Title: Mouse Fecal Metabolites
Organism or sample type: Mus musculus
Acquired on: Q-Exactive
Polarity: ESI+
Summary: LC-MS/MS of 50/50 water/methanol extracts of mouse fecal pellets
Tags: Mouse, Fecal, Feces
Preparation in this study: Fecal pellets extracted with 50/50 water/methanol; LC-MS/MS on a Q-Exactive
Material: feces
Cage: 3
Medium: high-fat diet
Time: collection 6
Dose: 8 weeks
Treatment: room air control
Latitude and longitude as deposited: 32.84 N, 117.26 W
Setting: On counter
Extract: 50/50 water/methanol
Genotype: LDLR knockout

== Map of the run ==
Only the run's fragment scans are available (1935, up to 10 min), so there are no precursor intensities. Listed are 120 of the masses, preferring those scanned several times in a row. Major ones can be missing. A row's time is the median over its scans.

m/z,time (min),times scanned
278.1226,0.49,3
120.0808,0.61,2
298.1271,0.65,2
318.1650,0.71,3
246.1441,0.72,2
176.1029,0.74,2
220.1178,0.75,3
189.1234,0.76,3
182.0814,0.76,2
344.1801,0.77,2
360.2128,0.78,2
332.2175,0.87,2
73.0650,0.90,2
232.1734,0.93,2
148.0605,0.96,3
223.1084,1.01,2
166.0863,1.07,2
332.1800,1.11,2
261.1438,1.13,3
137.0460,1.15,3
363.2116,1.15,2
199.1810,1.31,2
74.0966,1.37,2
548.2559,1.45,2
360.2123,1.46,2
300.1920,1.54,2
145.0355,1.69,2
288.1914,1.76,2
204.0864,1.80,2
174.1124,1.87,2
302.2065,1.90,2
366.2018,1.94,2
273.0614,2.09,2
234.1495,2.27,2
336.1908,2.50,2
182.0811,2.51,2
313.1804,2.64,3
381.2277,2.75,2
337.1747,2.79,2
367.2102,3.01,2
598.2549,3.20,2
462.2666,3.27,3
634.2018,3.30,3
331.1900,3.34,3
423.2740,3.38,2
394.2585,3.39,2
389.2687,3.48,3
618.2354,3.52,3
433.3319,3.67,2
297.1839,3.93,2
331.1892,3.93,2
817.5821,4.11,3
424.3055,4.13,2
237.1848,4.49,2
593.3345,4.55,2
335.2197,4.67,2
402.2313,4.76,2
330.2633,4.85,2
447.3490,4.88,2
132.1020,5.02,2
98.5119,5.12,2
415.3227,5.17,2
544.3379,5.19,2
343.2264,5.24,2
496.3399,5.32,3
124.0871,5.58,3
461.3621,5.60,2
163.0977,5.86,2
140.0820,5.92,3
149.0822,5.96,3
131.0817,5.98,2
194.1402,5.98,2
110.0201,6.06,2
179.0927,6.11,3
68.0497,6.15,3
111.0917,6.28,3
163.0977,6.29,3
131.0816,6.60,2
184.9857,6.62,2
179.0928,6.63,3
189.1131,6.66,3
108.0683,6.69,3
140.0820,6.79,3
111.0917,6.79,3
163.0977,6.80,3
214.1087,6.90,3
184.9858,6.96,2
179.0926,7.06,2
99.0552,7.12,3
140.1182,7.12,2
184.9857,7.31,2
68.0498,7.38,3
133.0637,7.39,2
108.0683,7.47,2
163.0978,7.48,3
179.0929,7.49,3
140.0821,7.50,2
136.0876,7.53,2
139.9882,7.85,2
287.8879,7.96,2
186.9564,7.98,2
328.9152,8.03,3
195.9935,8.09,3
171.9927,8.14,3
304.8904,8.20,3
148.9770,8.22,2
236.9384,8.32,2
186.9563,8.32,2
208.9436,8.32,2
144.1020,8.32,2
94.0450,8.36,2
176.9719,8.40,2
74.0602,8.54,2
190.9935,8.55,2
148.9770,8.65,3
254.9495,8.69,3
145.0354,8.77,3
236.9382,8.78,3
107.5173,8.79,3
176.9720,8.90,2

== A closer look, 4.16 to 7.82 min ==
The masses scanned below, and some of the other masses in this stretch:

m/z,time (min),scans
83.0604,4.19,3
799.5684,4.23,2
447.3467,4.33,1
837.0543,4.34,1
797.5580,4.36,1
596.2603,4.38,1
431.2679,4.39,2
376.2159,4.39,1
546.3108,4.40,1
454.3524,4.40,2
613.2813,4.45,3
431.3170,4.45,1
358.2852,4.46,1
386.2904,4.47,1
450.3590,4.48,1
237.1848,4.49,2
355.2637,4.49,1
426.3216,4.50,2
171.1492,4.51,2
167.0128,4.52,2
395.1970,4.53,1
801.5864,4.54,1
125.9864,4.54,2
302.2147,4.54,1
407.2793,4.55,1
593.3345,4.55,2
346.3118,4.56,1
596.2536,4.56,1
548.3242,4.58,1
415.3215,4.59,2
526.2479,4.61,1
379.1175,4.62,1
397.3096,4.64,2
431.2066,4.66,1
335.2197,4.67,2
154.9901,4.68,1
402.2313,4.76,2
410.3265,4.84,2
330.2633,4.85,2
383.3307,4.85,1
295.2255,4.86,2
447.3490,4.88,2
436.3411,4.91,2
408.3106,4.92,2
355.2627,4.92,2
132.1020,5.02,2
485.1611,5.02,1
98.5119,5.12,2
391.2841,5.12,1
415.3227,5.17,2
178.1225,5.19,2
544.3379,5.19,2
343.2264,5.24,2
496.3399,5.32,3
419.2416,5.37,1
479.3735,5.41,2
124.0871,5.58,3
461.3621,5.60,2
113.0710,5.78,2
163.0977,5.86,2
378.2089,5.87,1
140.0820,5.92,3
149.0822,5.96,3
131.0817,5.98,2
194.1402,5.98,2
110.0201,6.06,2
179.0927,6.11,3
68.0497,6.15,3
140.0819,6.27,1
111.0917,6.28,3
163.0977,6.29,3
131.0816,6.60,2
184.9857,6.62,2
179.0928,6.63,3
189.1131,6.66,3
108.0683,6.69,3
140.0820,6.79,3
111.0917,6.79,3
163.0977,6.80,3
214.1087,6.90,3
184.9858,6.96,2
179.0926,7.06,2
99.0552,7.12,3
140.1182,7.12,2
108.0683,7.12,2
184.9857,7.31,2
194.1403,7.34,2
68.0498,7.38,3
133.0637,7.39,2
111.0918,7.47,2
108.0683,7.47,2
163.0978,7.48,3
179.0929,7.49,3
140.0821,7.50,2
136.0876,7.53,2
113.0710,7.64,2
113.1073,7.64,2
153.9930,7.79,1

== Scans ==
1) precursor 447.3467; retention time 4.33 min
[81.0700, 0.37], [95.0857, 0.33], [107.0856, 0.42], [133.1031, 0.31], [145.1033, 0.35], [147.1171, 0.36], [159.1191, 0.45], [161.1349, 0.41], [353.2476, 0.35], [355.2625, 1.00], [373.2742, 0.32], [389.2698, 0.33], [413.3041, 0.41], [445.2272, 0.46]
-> Ion formula probably C28H47O4+. This scan alone may not settle the call. Much of the strong signal is not assigned to this ion.

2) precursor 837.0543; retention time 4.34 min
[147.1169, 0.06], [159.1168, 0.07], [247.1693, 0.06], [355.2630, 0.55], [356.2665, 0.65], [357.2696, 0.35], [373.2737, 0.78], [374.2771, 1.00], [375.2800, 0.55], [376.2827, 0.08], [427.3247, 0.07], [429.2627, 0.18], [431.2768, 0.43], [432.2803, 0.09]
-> Small ions: 159.1168 C12H15+, 147.1169 C11H15+. No confident formula. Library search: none.

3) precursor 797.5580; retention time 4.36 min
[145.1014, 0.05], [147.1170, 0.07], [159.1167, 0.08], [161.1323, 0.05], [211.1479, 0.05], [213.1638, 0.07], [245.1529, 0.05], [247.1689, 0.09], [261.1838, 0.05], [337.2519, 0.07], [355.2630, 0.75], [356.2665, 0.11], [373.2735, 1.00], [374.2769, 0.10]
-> Small ions: 159.1167 C12H15+, 147.1170 C11H15+, 145.1014 C11H13+. No confident formula. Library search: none.

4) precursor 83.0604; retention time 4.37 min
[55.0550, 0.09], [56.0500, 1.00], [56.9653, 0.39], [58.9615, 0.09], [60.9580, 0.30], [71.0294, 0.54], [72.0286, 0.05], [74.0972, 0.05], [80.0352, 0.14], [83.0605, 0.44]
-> Ion formula C4H7N2+; adduct and structure open. This scan alone may not settle the call.

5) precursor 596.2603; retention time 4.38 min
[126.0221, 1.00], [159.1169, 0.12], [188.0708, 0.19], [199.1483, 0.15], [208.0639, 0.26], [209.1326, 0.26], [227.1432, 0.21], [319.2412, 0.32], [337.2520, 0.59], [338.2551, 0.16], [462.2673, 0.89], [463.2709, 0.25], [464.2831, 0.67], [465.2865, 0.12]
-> Small ions: 159.1169 C12H15+. No confident formula. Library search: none.

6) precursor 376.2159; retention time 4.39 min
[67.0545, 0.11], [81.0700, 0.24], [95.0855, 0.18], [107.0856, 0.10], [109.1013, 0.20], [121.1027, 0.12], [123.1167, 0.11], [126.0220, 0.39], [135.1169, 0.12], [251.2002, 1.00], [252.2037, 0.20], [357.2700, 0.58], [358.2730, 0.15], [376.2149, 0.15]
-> Small ions: 135.1169 C10H15+, 123.1167 C9H15+, 109.1013 C8H13+, 107.0856 C8H11+, 95.0855 C7H11+, 81.0700 C6H9+, 67.0545 C5H7+. No confident formula. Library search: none.

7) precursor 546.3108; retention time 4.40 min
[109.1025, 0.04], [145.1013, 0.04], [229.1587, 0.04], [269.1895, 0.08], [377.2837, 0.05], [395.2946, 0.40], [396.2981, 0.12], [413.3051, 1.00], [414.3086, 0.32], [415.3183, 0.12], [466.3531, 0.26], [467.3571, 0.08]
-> Ion formula probably C27H48NO8S+. This scan alone may not settle the call.

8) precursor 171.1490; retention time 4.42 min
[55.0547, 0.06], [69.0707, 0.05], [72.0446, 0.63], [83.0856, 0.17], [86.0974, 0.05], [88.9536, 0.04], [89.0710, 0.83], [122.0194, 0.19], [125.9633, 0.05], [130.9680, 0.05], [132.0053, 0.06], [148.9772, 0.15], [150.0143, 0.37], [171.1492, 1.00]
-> Tentatively 3-Cyclohexyl-1,1-dimethylurea, CN(C)C(=O)NC1CCCCC1 (C9H18N2O, [M+H]+). (p = 0.63). Class: Organic carbonic acids and derivatives.
Fragment ions:
m/z 171.1492 C9H19N2O+ precursor
m/z 89.0710 C3H9N2O+ (loss of C6H10)
m/z 86.0974 C5H12N+ (loss of C4H7NO)
m/z 83.0856 C6H11+ (loss of C3H8N2O)
m/z 72.0446 C3H6NO+ (loss of C6H13N)
m/z 69.0707 C5H9+
m/z 55.0547 C4H7+
Ranked candidates for C9H18N2O [M+H]+:
0.63 3-Cyclohexyl-1,1-dimethylurea, CN(C)C(=O)NC1CCCCC1
0.37 none of these

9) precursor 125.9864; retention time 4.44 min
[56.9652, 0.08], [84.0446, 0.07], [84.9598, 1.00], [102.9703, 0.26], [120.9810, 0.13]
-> Likely calcium adduct ion: CaC3H4NO2+. (p = 0.65)

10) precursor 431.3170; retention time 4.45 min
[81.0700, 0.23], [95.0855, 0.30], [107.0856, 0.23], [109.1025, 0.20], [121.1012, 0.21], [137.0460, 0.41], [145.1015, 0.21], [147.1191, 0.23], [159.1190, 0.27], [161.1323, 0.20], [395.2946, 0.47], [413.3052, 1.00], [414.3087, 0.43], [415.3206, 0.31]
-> Ion formula C27H43O4+; adduct and structure open. This scan alone may not settle the call. (p = 0.91).
Fragment ions:
m/z 413.3052 C27H41O3+ (loss of H2O)
m/z 395.2946 C27H39O2+ (loss of 2 H2O)
m/z 161.1323 C12H17+
m/z 145.1015 C11H13+
m/z 121.1012 C9H13+
m/z 107.0856 C8H11+
m/z 95.0855 C7H11+
m/z 81.0700 C6H9+

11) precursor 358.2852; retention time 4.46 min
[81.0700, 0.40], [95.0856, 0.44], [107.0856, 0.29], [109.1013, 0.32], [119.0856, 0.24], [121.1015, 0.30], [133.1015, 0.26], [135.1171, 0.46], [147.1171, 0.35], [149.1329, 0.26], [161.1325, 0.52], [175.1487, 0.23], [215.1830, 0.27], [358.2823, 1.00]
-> Small ions: 161.1325 C12H17+, 149.1329 C11H17+, 147.1171 C11H15+, 135.1171 C10H15+, 133.1015 C10H13+, 121.1015 C9H13+, 119.0856 C9H11+, 109.1013 C8H13+, 107.0856 C8H11+, 95.0856 C7H11+, 81.0700 C6H9+. Formula candidates: C22H36N3O+ 0.29. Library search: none.

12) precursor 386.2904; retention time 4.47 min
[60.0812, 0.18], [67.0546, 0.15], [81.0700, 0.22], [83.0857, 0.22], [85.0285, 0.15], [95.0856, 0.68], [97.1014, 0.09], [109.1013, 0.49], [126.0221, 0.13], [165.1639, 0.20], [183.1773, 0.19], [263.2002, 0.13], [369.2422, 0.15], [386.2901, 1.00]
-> Ion formula probably C21H40NO5+. (p = 0.76).
Fragment ions:
m/z 386.2901 C21H40NO5+ precursor
m/z 165.1639 C12H21+
m/z 109.1013 C8H13+
m/z 97.1014 C7H13+
m/z 95.0856 C7H11+
m/z 85.0285 C4H5O2+
m/z 83.0857 C6H11+
m/z 81.0700 C6H9+
m/z 67.0546 C5H7+
m/z 60.0812 C3H10N+

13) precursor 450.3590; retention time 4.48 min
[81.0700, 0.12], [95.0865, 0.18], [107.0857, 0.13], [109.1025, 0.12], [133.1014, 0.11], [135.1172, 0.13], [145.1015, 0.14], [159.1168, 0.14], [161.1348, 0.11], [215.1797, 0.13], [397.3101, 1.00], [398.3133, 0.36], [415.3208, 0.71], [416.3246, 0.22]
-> C27H48NO4+; most likely C27H44O4 as [M+NH4]+. No structure assigned. (p = 0.89). Class: Steroids and steroid derivatives.
Fragment ions:
m/z 415.3208 C27H43O3+ (loss of H2O + NH3)
m/z 397.3101 C27H41O2+ (loss of 2 H2O + NH3)
m/z 215.1797 C16H23+
m/z 159.1168 C12H15+
m/z 145.1015 C11H13+
m/z 135.1172 C10H15+
m/z 133.1014 C10H13+
m/z 107.0857 C8H11+
m/z 95.0865 C7H11+
m/z 81.0700 C6H9+
Ranked candidates for C27H44O4 [M+NH4]+:
0.17 3beta,7alpha-Dihydroxy-5-cholestenoate, CC(CCCC(C)C1CCC2C3C(O)C=C4CC(O)CCC4(C)C3CCC12C)C(=O)O
0.03 CC(CCCC(C)C1CCC2C3=CCC4CC(O)CCC4(C)C3CC(O)C21C)C(=O)O (in silico)
0.80 none of these

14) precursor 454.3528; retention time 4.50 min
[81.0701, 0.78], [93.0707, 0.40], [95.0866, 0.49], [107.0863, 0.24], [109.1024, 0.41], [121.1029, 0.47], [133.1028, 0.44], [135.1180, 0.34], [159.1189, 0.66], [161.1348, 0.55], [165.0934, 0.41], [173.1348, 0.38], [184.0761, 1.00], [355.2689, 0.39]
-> Small ions: 107.0863 C8H11+, 93.0707 C7H9+, 81.0701 C6H9+. No confident formula. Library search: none.

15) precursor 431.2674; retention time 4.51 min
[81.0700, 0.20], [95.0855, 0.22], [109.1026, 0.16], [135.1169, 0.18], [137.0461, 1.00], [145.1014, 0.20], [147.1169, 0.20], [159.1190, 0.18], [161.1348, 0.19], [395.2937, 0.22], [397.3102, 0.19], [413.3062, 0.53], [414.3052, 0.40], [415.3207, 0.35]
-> Small ions: 147.1169 C11H15+, 145.1014 C11H13+, 135.1169 C10H15+, 95.0855 C7H11+, 81.0700 C6H9+. No confident formula. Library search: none.

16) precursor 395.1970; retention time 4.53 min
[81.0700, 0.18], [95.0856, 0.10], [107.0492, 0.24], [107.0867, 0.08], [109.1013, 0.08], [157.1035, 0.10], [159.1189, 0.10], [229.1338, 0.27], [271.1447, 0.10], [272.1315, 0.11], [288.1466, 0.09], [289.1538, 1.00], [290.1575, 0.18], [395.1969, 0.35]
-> C23H27N2O4+; most likely C23H26N2O4 as [M+H]+. No structure assigned. This scan alone may not settle the call. (p = 0.89).
Fragment ions:
m/z 395.1969 C23H27N2O4+ precursor
m/z 289.1538 C16H21N2O3+
m/z 272.1315 C19H16N2+•
m/z 271.1447 C16H19N2O2+
m/z 229.1338 C14H17N2O+
m/z 109.1013 C8H13+
m/z 107.0492 C7H7O+
m/z 95.0856 C7H11+
m/z 81.0700 C6H9+

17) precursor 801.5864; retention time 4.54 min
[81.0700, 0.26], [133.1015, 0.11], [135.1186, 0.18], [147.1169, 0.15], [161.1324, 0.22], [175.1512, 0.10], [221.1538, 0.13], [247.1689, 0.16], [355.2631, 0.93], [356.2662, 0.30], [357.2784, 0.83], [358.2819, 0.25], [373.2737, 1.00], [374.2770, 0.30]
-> Small ions: 161.1324 C12H17+, 147.1169 C11H15+, 133.1015 C10H13+, 81.0700 C6H9+. No confident formula. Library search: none.

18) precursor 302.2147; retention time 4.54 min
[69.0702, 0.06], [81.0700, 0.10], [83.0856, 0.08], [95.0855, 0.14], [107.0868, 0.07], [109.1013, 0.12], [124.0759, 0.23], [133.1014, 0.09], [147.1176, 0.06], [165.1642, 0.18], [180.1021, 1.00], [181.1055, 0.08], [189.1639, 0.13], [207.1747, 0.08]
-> Ion formula probably C16H32NO2S+. This scan alone may not settle the call. Much of the strong signal is not assigned to this ion.

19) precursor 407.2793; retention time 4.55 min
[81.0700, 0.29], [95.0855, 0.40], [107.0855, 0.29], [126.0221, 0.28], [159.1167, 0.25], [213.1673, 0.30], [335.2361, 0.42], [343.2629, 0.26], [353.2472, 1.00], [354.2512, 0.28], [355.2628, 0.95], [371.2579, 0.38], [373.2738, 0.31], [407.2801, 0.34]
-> C24H39O5+; most likely C24H38O5 as [M+H]+. No structure assigned. (p = 0.86). Class: Steroids and steroid derivatives.
Fragment ions:
m/z 407.2801 C24H39O5+ precursor
m/z 371.2579 C24H35O3+ (loss of 2 H2O)
m/z 353.2472 C24H33O2+ (loss of 3 H2O)
m/z 343.2629 C23H35O2+ (loss of CH2O2 + H2O)
m/z 335.2361 C24H31O+
m/z 159.1167 C12H15+
m/z 107.0855 C8H11+
m/z 95.0855 C7H11+
m/z 81.0700 C6H9+
Ranked candidates for C24H38O5 [M+H]+:
0.18 3-Dehydrocholic acid, CC(CCC(=O)O)C1CCC2C3C(O)CC4CC(=O)CCC4(C)C3CC(O)C12C
0.08 6alpha,7alpha-Dihydroxy-3-oxo-5beta-cholan-24-oic Acid, CC(CCC(=O)O)C1CCC2C3C(O)C(O)C4CC(=O)CCC4(C)C3CCC12C
0.04 CC(CCC(=O)O)C1CCC2C3C(O)CC4CC(O)CCC4(C)C3C(=O)CC12C
0.03 CC(CCC(=O)O)C1CC(=O)C2C3CCC4CC(O)CCC4(C)C3CC(O)C12C
0.67 none of these

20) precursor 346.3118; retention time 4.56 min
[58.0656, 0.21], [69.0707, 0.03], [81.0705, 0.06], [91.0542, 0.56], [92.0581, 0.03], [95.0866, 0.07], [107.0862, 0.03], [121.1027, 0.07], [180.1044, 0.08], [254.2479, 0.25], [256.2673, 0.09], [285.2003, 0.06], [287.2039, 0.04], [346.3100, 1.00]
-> Tentatively CC(=O)CCCCCCCCCCCC[N+](C)(C)Cc1ccccc1 or a related isomer (C23H40NO, [M]+). (p = 0.66). Class: Benzene and substituted derivatives.
Fragment ions:
m/z 346.3100 C23H40NO+ precursor
m/z 254.2479 C16H32NO+ (loss of C7H8)
m/z 107.0862 C8H11+
m/z 91.0542 C7H7+
m/z 81.0705 C6H9+
m/z 69.0707 C5H9+
m/z 58.0656 C3H8N+

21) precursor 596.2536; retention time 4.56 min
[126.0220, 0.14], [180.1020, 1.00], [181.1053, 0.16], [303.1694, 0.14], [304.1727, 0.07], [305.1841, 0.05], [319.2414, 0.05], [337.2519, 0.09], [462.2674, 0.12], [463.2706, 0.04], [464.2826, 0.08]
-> Ion formula probably C26H46NO10S2+. (p = 0.53).
Fragment ions:
m/z 462.2674 C22H40NO9+
m/z 337.2519 C24H33O+
m/z 319.2414 C24H31+
m/z 180.1020 C10H14NO2+
m/z 126.0220 C2H8NO3S+

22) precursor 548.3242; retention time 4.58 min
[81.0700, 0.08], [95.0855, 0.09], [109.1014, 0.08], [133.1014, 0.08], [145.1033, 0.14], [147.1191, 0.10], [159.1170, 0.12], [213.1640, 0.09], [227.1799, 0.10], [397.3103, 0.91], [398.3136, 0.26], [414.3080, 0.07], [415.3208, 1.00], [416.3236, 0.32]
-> C27H50NO8S+; most likely C27H46O8S as [M+NH4]+. No structure assigned.

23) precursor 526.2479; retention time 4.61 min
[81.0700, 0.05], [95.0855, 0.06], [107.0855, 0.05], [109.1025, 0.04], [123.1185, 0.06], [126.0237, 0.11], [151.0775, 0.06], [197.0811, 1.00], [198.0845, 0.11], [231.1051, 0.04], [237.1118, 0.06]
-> Small ions: 95.0855 C7H11+, 81.0700 C6H9+. No confident formula. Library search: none.

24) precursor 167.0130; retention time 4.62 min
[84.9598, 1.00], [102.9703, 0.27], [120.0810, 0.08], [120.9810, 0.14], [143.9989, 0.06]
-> Reads as inorganic or metal-containing ion. (p = 0.80)

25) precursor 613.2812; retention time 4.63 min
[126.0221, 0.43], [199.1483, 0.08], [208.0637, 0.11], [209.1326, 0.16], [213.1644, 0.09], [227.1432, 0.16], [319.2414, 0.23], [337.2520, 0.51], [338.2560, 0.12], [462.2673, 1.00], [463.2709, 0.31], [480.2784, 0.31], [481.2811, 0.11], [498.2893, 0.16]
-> Tentatively 3-Sulfocholyltaurine, CC(CCC(=O)NCCS(=O)(=O)O)C1CCC2C3C(O)CC4CC(OS(=O)(=O)O)CCC4(C)C3CC(O)C12C or a related isomer (C26H45NO10S2, [M+NH4]+). (p = 0.52). Class: Steroids and steroid derivatives.
Fragment ions:
m/z 498.2893 C23H48NO6S2+
m/z 480.2784 C22H42NO10+
m/z 462.2673 C22H40NO9+
m/z 227.1432 C16H19O+
m/z 213.1644 C16H21+
m/z 208.0637 C7H14NO4S+
m/z 199.1483 C15H19+
m/z 126.0221 C2H8NO3S+
Ranked candidates for C26H45NO10S2 [M+NH4]+:
0.28 3-Sulfocholyltaurine, CC(CCC(=O)NCCS(=O)(=O)O)C1CCC2C3C(O)CC4CC(OS(=O)(=O)O)CCC4(C)C3CC(O)C12C
0.14 CC(CCC(=O)NCCS(=O)(=O)O)C1CCC2C3C(OS(=O)(=O)O)CC4CC(O)CCC4(C)C3CC(O)C12C
0.03 CC(CCC(=O)NCCS(=O)(=O)O)C1CCC2C3C(O)CC4CC(O)CCC4(C)C3CC(OS(=O)(=O)O)C12C (in silico)
0.55 none of these

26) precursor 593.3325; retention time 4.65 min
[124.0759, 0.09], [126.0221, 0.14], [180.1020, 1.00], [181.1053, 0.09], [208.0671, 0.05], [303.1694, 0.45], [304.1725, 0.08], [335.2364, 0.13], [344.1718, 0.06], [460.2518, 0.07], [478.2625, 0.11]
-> Tentatively Urobilinogen, CCC1=C(C)C(Cc2[nH]c(Cc3[nH]c(CC4NC(=O)C(C)=C4CC)c(C)c3CCC(=O)O)c(CCC(=O)O)c2C)NC1=O (C33H44N4O6, [M+H]+). (p = 0.61). Class: Tetrapyrroles and derivatives.
Fragment ions:
m/z 478.2625 C32H34N2O2+•
m/z 335.2364 C24H31O+
m/z 303.1694 C17H23N2O3+
m/z 180.1020 C10H14NO2+
m/z 124.0759 C7H10NO+
Ranked candidates for C33H44N4O6 [M+H]+:
0.61 Urobilinogen, CCC1=C(C)C(Cc2[nH]c(Cc3[nH]c(CC4NC(=O)C(C)=C4CC)c(C)c3CCC(=O)O)c(CCC(=O)O)c2C)NC1=O
0.09 CCC1=C(C)C(Cc2[nH]c(Cc3[nH]c(CC4NC(=O)C(CC)=C4C)c(C)c3CCC(=O)O)c(CCC(=O)O)c2C)NC1=O
0.30 none of these

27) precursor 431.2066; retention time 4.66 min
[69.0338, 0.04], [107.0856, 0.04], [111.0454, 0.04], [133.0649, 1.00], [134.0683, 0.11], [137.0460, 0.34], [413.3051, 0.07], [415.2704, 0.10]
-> Ion formula probably C24H31O7+. This scan alone may not settle the call. (p = 0.78).
Fragment ions:
m/z 133.0649 C9H9O+
m/z 107.0856 C8H11+
m/z 69.0338 C4H5O+

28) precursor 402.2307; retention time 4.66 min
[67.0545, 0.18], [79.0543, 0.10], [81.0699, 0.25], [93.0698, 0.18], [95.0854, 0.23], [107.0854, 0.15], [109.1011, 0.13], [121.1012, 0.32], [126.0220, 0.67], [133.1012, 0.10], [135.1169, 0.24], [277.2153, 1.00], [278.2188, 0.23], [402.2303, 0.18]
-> A weak lead: FA 18:3;O amide of taurine, C20H35NO5S, [M+H]+. (p = 0.62).
Fragment ions:
m/z 402.2303 C20H36NO5S+ precursor
m/z 277.2153 C18H29O2+
m/z 135.1169 C10H15+
m/z 133.1012 C10H13+
m/z 126.0220 C2H8NO3S+
m/z 121.1012 C9H13+
m/z 109.1011 C8H13+
m/z 107.0854 C8H11+
m/z 95.0854 C7H11+
m/z 93.0698 C7H9+
m/z 81.0699 C6H9+
m/z 79.0543 C6H7+
m/z 67.0545 C5H7+

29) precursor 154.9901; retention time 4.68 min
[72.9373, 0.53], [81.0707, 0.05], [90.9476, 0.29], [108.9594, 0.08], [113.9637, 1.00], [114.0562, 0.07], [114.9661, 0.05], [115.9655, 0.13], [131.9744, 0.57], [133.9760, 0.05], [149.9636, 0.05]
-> Reads as inorganic or metal-containing ion. (p = 0.80)

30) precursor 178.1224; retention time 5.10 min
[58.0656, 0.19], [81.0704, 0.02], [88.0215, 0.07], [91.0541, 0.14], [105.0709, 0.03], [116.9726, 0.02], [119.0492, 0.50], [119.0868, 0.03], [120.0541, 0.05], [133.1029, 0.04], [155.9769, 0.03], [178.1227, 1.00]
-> Ion formula C11H16NO+; adduct and structure open. (p = 1.00).
Fragment ions:
m/z 178.1227 C11H16NO+ precursor
m/z 119.0492 C8H7O+ (loss of C3H9N)
m/z 105.0709 C8H9+ (loss of C3H7NO)
m/z 91.0541 C7H7+ (loss of C4H9NO)
m/z 81.0704 C6H9+ (loss of C5H7NO)
m/z 58.0656 C3H8N+
Ranked candidates for C11H16NO [M]+:
0.28 (3-formylphenyl)methyl-trimethylazanium, C[N+](C)(C)Cc1cccc(C=O)c1
0.27 (2-formylphenyl)methyl-trimethylazanium, C[N+](C)(C)Cc1ccccc1C=O
0.16 trimethyl(phenacyl)azanium, C[N+](C)(C)CC(=O)c1ccccc1
0.04 (4-formylphenyl)methyl-trimethylazanium, C[N+](C)(C)Cc1ccc(C=O)cc1
0.25 none of these

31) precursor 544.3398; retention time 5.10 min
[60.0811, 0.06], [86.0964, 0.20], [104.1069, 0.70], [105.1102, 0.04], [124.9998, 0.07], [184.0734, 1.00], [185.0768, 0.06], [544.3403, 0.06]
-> [M+H]+ of LPC 20:4, C28H50NO7P (rule-based lipid annotation). Double-bond position and branching are not determined.
Fragment ions:
m/z 544.3403 C28H51NO7P+ precursor
m/z 184.0734 C5H15NO4P+
m/z 124.9998 C2H6O4P+
m/z 104.1069 C5H14NO+
m/z 86.0964 C5H12N+
m/z 60.0811 C3H10N+

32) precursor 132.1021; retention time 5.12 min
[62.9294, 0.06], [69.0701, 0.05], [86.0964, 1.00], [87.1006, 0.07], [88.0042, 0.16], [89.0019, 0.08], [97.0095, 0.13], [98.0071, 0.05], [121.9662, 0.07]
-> C6H14NO2+; most likely C6H13NO2 as [M+H]+. No structure assigned. (p = 0.99). Class: Carboxylic acids and derivatives.
Fragment ions:
m/z 86.0964 C5H12N+ (loss of CH2O2)
m/z 69.0701 C5H9+ (loss of CH5NO2)
Ranked candidates for C6H13NO2 [M+H]+:
0.13 Leucine, CC(C)CC(N)C(=O)O
0.06 Isoleucine, CCC(C)C(N)C(=O)O
0.04 Norleucine, CCCCC(N)C(=O)O
0.77 none of these

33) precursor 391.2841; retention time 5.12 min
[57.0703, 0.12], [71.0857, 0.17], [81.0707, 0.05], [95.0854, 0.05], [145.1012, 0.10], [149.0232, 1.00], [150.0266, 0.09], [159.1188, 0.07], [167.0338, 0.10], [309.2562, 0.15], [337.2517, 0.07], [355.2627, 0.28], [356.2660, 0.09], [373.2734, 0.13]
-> Ion formula C24H39O4+; adduct and structure open. (p = 1.00). Class: Steroids and steroid derivatives.
Fragment ions:
m/z 373.2734 C24H37O3+ (loss of H2O)
m/z 355.2627 C24H35O2+ (loss of 2 H2O)
m/z 337.2517 C24H33O+ (loss of 3 H2O)
m/z 309.2562 C23H33+
m/z 167.0338 C8H7O4+
m/z 149.0232 C8H5O3+
m/z 145.1012 C11H13+
m/z 95.0854 C7H11+
m/z 81.0707 C6H9+
m/z 71.0857 C5H11+
m/z 57.0703 C4H9+

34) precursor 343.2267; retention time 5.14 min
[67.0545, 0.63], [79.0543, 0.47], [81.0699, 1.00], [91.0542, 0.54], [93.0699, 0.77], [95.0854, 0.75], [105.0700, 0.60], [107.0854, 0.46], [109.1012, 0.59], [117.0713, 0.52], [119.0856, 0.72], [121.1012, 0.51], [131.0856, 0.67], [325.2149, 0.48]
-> Ion formula C22H31O3+; adduct and structure open. (p = 0.91).
Fragment ions:
m/z 325.2149 C22H29O2+ (loss of H2O)
m/z 131.0856 C10H11+
m/z 121.1012 C9H13+
m/z 119.0856 C9H11+
m/z 109.1012 C8H13+
m/z 107.0854 C8H11+
m/z 105.0700 C8H9+
m/z 95.0854 C7H11+
m/z 93.0699 C7H9+
m/z 91.0542 C7H7+
m/z 81.0699 C6H9+
m/z 79.0543 C6H7+
m/z 67.0545 C5H7+

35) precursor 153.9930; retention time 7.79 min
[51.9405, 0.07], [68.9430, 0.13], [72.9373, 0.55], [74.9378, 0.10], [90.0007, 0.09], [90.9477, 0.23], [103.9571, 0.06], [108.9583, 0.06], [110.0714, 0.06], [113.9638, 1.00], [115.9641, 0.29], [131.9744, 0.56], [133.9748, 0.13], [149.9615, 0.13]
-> Reads as inorganic or metal-containing ion. (p = 0.80)

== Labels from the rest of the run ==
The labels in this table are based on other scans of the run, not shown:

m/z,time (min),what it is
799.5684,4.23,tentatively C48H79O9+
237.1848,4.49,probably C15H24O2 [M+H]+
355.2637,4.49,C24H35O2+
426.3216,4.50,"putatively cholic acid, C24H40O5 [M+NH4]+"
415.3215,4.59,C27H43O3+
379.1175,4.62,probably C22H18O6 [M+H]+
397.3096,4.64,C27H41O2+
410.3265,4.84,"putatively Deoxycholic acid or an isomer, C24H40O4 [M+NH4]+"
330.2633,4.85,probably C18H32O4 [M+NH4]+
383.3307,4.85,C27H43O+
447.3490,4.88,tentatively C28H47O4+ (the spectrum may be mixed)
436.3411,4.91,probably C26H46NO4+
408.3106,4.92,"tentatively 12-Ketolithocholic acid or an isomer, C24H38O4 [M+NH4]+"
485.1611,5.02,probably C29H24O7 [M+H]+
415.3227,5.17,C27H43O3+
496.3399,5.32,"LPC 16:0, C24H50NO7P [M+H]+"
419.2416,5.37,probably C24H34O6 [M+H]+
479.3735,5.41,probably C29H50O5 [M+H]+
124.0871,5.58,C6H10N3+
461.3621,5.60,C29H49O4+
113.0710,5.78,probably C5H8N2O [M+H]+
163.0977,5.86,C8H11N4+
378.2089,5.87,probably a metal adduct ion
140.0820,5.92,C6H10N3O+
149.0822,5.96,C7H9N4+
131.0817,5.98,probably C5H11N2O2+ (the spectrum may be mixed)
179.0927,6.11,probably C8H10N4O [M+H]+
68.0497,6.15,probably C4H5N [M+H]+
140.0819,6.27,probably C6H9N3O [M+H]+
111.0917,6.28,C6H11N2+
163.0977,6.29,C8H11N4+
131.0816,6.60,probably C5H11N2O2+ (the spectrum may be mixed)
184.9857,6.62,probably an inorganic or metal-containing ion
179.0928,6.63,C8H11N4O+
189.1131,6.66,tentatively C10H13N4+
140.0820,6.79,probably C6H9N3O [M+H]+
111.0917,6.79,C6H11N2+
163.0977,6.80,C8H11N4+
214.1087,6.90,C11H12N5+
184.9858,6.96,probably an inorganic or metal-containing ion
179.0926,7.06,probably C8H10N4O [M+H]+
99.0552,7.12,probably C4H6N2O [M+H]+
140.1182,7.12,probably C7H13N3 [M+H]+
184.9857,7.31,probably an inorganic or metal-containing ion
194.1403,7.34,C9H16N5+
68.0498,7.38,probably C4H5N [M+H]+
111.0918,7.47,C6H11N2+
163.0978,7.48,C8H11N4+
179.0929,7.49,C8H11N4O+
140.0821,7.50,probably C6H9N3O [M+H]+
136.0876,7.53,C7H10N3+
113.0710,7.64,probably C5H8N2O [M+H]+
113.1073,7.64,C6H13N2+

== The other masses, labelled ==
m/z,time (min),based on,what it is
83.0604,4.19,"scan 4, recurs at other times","probably C4H7N2+ (perhaps background, or a peak's tail)"
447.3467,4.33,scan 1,tentatively C28H47O4+ (the spectrum may be mixed)
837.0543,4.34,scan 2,unassigned
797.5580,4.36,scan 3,unassigned
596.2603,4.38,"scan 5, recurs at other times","unassigned (perhaps background, or a peak's tail)"
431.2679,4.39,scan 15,unassigned
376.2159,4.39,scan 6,unassigned
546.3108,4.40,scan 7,tentatively C27H48NO8S+
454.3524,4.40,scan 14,unassigned
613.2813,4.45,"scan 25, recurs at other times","tentatively 3-Sulfocholyltaurine or an isomer, C26H45NO10S2 [M+NH4]+ (perhaps background, or a peak's tail)"
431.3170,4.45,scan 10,probably C27H43O4+
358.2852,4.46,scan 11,unassigned
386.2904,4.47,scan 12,tentatively C21H40NO5+
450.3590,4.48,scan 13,probably C27H44O4 [M+NH4]+
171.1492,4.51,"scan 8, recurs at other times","tentatively 3-Cyclohexyl-1,1-dimethylurea, C9H18N2O [M+H]+ (perhaps background, or a peak's tail)"
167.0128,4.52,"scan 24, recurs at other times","probably an inorganic or metal-containing ion (perhaps background, or a peak's tail)"
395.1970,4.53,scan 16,probably C23H26N2O4 [M+H]+
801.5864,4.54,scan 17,unassigned
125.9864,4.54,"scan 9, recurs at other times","probably a calcium adduct ion (perhaps background, or a peak's tail)"
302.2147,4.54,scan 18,tentatively C16H32NO2S+ (the spectrum may be mixed)
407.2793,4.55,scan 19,probably C24H38O5 [M+H]+
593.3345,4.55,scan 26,"tentatively Urobilinogen, C33H44N4O6 [M+H]+"
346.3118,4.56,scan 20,"tentatively CC(=O)CCCCCCCCCCCC[N+](C)(C)Cc1ccccc1 or an isomer, C23H40NO [M]+, usually a lab contaminant"
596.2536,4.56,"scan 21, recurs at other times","tentatively C26H46NO10S2+ (perhaps background, or a peak's tail)"
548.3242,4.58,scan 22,probably C27H46O8S [M+NH4]+
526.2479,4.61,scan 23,unassigned
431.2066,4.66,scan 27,tentatively C24H31O7+
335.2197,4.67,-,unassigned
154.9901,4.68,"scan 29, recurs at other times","probably an inorganic or metal-containing ion (perhaps background, or a peak's tail)"
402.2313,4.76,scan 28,"tentatively FA 18:3;O amide of taurine, C20H35NO5S [M+H]+"
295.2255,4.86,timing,probably [M+H-H2O]+ of the molecule that gives 330.2633 (C18H32O4)
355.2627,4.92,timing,probably [M+H-2H2O]+ of the molecule that gives 408.3106 (tentatively 12-Ketolithocholic acid or an isomer)
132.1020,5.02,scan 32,probably C6H13NO2 [M+H]+
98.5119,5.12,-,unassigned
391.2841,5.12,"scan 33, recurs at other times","C24H39O4+ (perhaps background, or a peak's tail)"
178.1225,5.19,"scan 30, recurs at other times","C11H16NO+ (perhaps background, or a peak's tail)"
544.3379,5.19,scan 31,"LPC 20:4, C28H50NO7P [M+H]+"
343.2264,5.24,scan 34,C22H31O3+
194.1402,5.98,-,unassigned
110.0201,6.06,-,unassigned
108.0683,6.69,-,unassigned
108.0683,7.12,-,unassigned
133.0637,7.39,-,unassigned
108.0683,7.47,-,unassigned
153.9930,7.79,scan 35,probably an inorganic or metal-containing ion

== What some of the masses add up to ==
- At 4.85 min, 2 masses probably come from one molecule, C18H32O4: 330.2633 [M+NH4]+ and 295.2255 [M+H-H2O]+.
- At 4.92 min, 2 masses probably come from one molecule, tentatively 12-Ketolithocholic acid or an isomer (C24H38O4): 408.3106 [M+NH4]+ and 355.2627 [M+H-2H2O]+.